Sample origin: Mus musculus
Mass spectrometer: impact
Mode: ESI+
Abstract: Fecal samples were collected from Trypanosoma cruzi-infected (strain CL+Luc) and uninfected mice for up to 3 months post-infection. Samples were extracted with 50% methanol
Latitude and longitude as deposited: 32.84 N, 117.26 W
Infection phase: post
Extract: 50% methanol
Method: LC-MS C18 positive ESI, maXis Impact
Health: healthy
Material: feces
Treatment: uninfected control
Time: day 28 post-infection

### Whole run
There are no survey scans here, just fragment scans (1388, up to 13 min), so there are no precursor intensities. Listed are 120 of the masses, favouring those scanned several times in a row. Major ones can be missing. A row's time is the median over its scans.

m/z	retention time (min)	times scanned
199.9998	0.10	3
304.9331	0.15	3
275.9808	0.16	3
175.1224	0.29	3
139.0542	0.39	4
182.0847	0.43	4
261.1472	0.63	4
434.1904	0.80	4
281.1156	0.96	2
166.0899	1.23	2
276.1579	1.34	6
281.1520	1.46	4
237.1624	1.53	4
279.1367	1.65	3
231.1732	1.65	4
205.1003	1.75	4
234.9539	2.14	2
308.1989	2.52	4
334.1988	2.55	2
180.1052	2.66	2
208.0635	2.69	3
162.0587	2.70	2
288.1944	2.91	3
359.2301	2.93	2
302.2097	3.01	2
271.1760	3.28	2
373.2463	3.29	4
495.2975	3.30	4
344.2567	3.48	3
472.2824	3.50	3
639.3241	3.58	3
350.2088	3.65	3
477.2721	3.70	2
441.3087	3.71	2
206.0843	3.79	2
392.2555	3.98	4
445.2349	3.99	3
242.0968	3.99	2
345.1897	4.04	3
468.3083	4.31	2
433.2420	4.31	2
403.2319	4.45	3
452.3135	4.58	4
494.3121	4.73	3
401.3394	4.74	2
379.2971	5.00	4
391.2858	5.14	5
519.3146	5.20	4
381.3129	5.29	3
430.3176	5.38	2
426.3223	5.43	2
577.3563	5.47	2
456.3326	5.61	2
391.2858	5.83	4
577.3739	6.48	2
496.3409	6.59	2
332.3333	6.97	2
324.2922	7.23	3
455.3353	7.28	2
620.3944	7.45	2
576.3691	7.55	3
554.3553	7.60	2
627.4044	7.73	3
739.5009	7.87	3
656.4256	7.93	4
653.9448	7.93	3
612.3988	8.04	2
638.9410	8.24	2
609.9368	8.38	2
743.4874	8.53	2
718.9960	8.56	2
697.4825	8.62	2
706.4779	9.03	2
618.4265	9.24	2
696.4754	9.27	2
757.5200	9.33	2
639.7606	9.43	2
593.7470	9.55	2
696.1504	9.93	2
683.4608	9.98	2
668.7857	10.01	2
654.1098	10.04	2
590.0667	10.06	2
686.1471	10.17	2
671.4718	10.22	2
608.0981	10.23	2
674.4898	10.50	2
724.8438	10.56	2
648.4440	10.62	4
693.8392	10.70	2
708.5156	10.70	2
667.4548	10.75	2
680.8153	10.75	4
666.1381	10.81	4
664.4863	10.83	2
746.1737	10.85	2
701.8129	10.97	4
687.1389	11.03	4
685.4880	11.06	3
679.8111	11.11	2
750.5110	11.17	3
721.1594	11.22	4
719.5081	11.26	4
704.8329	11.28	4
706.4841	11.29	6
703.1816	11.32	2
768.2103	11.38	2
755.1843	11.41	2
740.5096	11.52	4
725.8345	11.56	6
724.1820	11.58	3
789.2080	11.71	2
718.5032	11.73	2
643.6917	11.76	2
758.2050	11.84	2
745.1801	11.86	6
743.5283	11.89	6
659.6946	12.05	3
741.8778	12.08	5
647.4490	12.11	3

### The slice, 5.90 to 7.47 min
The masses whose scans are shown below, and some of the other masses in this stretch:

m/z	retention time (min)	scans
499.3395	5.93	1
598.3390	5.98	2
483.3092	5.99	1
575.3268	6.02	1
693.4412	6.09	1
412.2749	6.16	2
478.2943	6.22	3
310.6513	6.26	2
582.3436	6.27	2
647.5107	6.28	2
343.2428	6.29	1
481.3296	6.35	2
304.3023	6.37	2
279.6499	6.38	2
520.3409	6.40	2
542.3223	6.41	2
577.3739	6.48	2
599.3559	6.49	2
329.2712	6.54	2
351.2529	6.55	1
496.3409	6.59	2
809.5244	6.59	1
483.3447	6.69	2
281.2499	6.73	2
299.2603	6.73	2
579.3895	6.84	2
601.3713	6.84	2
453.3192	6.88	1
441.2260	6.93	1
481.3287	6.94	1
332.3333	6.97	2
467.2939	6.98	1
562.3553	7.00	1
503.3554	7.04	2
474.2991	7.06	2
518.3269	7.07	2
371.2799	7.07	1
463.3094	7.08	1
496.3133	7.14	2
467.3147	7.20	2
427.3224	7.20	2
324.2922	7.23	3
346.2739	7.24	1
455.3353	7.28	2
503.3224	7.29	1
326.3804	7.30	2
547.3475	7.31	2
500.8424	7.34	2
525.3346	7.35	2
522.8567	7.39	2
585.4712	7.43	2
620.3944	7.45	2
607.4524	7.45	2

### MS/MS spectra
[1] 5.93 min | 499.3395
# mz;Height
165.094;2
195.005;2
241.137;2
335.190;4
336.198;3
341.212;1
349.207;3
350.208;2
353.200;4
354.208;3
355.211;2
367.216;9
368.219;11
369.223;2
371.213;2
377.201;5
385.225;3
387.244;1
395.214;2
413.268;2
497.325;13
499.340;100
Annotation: Best ion formula, uncertain: C29H48NaO5+. This scan alone may not settle the call.

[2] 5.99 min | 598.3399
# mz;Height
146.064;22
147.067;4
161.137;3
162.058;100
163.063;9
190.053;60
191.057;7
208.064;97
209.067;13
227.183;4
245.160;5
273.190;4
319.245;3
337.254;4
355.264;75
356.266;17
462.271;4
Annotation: Ranked ion formulas (unconfirmed): C31H52NO8S+ 0.13. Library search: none. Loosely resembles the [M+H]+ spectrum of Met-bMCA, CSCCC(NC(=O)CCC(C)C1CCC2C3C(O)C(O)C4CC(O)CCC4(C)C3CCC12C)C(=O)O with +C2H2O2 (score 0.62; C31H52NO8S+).

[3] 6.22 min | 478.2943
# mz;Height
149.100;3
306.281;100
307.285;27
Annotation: Tentatively GP-NAE 18:2, CCCCCC=CCC=CCCCCCCCC(=O)NCCOP(=O)(O)OCC(O)CO or a related isomer (C23H44NO7P, [M+H]+). Likely class: Glycerophospholipids.
Peak assignments:
  306.281 C20H36NO+

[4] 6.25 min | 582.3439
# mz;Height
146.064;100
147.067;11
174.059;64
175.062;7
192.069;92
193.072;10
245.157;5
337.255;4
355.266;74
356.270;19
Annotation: Ion formula C34H48NO7+; adduct and structure open. This scan alone may not settle the call. Some main peaks are unassigned, so the spectrum may be mixed.

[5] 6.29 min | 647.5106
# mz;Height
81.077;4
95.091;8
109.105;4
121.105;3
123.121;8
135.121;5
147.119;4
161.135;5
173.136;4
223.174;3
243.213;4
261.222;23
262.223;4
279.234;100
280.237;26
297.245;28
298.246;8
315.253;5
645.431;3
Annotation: Best ion formula, uncertain: C36H71O9+.
Peak assignments:
  147.119 C11H15+
  261.222 C18H29O+
  279.234 C18H31O2+
  297.245 C18H33O3+
  315.253 C18H35O4+

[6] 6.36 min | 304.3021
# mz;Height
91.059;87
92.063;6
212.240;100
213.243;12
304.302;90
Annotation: [M]+ of C21H38N; probably Benzododecinium, CCCCCCCCCCCC[N+](C)(C)Cc1ccccc1 or a near isomer. Likely class: Benzene and substituted derivatives. This scan alone may not settle the call.
Peak assignments:
  212.240 C14H30N+ loss of C7H8
  304.302 C21H38N+ (precursor)

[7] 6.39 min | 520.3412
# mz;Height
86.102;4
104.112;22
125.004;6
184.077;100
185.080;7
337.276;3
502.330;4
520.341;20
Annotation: Ion C26H51NO7P+, likely [M+H]+ of C26H50NO7P; structure open. Likely class: Glycerophospholipids.
Peak assignments:
  184.077 C12H10NO+
  520.341 C26H51NO7P+ (precursor)

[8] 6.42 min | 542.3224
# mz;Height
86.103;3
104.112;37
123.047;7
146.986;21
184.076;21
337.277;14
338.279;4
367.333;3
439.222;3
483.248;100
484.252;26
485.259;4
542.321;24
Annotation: Elutes with scan 7, and the two masses fit one molecule, C26H50NO7P, as [M+H]+ there and [M+Na]+ here. The ion is then C26H50NNaO7P+.
Peak assignments:
  146.986 C4H4O4P+
  184.076 C12H10NO+
  337.277 C21H37O3+
  483.248 C23H41NaO7P+ loss of C3H9N
  542.321 C26H50NNaO7P+ (precursor)

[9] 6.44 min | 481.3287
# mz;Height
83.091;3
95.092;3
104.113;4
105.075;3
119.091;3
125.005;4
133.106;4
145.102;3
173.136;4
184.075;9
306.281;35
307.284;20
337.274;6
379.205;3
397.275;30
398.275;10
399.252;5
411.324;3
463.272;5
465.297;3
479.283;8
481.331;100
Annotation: No confident formula. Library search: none.

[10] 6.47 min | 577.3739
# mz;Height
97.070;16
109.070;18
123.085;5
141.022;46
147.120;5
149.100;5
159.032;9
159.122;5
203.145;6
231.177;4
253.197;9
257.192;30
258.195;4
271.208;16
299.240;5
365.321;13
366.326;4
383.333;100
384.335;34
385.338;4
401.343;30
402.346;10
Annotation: Ion C33H53O8+, likely [M+H]+ of C33H52O8; structure open. Likely class: Steroids and steroid derivatives.
Peak assignments:
  203.145 C14H19O+
  231.177 C16H23O+
  253.197 C19H25+
  257.192 C18H25O+
  271.208 C19H27O+
  299.240 C21H31O+
  365.321 C27H41+
  383.333 C27H43O+
  401.343 C27H45O2+

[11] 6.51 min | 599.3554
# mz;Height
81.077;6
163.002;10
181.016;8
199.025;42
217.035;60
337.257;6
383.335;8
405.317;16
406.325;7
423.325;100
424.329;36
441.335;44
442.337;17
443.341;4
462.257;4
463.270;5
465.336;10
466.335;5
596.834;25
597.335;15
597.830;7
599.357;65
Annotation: Comes out with scan 10, and together they fit one molecule, C33H52O8, as [M+H]+ there and [M+Na]+ here. The ion is then C33H52NaO8+.
Peak assignments:
  199.025 C8H7O6+
  337.257 C24H33O+
  383.335 C27H43O+
  423.325 C27H44NaO2+
  599.357 C33H52NaO8+ (precursor)

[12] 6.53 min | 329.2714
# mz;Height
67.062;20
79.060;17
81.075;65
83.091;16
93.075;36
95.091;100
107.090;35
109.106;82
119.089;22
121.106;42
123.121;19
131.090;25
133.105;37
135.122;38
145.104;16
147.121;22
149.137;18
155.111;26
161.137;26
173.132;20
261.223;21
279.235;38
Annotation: Ion formula C19H37O4+; adduct and structure open. Some main peaks are unassigned, so the spectrum may be mixed.

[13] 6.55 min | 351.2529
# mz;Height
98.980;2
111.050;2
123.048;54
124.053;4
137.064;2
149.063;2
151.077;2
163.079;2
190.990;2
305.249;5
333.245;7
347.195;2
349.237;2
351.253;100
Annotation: Ion formula C19H36NaO4+; adduct and structure open. Another ion of the same compound would help confirm this.

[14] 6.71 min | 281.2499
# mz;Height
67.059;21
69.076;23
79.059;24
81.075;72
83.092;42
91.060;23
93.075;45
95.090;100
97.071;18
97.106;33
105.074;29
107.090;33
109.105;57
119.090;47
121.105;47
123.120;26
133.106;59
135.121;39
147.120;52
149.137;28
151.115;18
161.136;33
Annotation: Ion formula C18H33O2+; adduct and structure open. Some main peaks are unassigned, so the spectrum may be mixed.

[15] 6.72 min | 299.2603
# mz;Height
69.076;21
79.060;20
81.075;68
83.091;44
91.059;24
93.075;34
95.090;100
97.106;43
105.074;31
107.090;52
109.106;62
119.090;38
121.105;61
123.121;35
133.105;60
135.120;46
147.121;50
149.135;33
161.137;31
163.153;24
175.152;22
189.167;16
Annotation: Ion formula C18H35O3+; adduct and structure open. This scan alone may not settle the call. Some main peaks are unassigned, so the spectrum may be mixed.

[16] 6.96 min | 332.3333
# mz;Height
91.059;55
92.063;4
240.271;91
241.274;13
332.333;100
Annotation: [M]+ of C23H42N; probably Benzyl-dimethyl-tetradecylammonium, CCCCCCCCCCCCCC[N+](C)(C)Cc1ccccc1 or a near isomer. Likely class: Benzene and substituted derivatives. This scan alone may not settle the call.
Peak assignments:
  240.271 C16H34N+ loss of C7H8
  332.333 C23H42N+ (precursor)

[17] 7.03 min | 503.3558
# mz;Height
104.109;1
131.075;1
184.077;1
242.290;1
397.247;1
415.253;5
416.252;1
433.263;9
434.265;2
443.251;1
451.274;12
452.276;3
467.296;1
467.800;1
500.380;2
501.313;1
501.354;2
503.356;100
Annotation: Best ion formula, uncertain: C25H52NaO8+. Another ion of the same compound would help confirm this.

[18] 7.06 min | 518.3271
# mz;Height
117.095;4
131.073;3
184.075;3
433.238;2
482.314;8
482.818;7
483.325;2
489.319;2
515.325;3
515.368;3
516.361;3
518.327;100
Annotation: Best ion formula, uncertain: C26H49NO7P+. This scan alone may not settle the call.

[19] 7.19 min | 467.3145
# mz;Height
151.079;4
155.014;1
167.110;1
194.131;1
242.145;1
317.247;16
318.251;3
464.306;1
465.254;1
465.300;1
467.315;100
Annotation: Best ion formula, uncertain: C28H44NaO4+. This scan alone may not settle the call.

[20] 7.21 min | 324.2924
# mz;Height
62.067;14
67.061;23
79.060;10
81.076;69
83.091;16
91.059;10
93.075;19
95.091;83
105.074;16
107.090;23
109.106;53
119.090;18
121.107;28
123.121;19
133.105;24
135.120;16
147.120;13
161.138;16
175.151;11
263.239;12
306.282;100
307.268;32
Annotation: Ion formula C20H38NO2+; adduct and structure open. This scan alone may not settle the call. Some main peaks are unassigned, so the spectrum may be mixed.

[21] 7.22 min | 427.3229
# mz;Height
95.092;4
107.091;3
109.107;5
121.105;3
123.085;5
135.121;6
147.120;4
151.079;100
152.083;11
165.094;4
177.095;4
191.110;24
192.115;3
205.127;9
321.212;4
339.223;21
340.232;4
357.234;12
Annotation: Ion C28H43O3+, likely [M+H]+ of C28H42O3; structure open. Some main peaks are unassigned, so the spectrum may be mixed.

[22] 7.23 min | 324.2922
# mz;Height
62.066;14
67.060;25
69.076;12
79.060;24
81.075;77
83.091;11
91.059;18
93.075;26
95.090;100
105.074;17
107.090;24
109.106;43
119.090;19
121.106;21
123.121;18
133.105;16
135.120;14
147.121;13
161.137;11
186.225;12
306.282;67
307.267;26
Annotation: Ion formula C20H38NO2+; adduct and structure open. This scan alone may not settle the call. Some main peaks are unassigned, so the spectrum may be mixed.

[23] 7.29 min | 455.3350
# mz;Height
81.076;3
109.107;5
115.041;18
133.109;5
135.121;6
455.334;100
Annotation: Best ion formula, uncertain: C24H48NaO6+. This scan alone may not settle the call.

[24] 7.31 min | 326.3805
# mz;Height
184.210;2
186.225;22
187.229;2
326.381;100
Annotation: Ion formula C22H48N+; adduct and structure open. This scan alone may not settle the call.

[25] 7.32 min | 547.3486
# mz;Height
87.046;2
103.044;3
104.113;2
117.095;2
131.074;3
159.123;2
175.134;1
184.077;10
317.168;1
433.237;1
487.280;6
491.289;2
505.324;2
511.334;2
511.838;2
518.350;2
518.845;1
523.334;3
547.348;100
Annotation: Mass differences fit C4H8 to 491.289. No confident formula. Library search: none.

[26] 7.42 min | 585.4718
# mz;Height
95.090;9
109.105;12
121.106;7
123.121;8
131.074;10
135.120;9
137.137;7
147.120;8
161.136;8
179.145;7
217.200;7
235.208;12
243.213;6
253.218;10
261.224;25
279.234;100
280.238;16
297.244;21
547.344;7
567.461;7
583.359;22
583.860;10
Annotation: Best ion formula, uncertain: C34H65O7+.
Peak assignments:
  179.145 C12H19O+
  235.208 C16H27O+
  243.213 C18H27+
  253.218 C16H29O2+
  261.224 C18H29O+
  279.234 C18H31O2+
  297.244 C18H33O3+
  567.461 C34H63O6+ loss of H2O

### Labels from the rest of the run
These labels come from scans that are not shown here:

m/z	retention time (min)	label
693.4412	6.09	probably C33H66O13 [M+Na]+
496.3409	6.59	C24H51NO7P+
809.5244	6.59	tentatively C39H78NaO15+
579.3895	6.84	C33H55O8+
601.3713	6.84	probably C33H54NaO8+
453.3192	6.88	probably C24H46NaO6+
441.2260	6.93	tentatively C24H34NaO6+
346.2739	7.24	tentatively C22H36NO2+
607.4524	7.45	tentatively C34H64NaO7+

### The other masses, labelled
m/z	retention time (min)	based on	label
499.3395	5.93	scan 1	tentatively C29H48NaO5+
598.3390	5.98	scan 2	unassigned
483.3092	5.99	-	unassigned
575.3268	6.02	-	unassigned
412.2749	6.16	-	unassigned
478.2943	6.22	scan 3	tentatively GP-NAE 18:2 or an isomer, C23H44NO7P [M+H]+
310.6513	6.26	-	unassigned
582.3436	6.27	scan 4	probably C34H48NO7+ (the spectrum may be mixed)
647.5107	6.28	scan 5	tentatively C36H71O9+
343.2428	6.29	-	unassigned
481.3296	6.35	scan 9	unassigned
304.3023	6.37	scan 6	likely Benzododecinium or an isomer, C21H38N [M]+, usually a lab contaminant
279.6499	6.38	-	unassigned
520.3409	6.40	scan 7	probably C26H50NO7P [M+H]+
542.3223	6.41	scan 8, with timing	probably [M+Na]+ of the molecule that gives 520.3409 (C26H50NO7P)
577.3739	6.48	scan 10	probably C33H52O8 [M+H]+
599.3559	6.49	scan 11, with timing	probably [M+Na]+ of the molecule that gives 577.3739 (C33H52O8)
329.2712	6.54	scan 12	probably C19H37O4+ (the spectrum may be mixed)
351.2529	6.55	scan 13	probably C19H36NaO4+
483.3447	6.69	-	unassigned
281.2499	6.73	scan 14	probably C18H33O2+ (the spectrum may be mixed)
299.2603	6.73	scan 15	probably C18H35O3+ (the spectrum may be mixed)
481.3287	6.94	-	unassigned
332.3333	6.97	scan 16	likely Benzyl-dimethyl-tetradecylammonium or an isomer, C23H42N [M]+, usually a lab contaminant
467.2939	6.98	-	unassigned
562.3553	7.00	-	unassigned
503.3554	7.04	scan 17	tentatively C25H52NaO8+
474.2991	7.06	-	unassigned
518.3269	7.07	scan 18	tentatively C26H49NO7P+
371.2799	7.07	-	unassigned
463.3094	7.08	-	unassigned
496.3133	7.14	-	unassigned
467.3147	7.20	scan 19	tentatively C28H44NaO4+
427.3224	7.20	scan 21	probably C28H42O3 [M+H]+ (the spectrum may be mixed)
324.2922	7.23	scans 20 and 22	probably C20H38NO2+ (the spectrum may be mixed)
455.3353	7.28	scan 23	tentatively C24H48NaO6+
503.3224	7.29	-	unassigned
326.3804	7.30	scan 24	probably C22H48N+
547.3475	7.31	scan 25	unassigned
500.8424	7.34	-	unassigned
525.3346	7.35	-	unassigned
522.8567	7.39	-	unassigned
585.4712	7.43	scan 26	tentatively C34H65O7+
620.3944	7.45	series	probably an ethoxylated polymer, in a series 44.026 Da apart in neutral mass

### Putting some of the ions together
- At 6.40 min, 2 masses probably come from one molecule, C26H50NO7P: 520.3409 [M+H]+ and 542.3223 [M+Na]+.
- At 6.48 min, 2 masses probably come from one molecule, C33H52O8: 577.3739 [M+H]+ and 599.3559 [M+Na]+.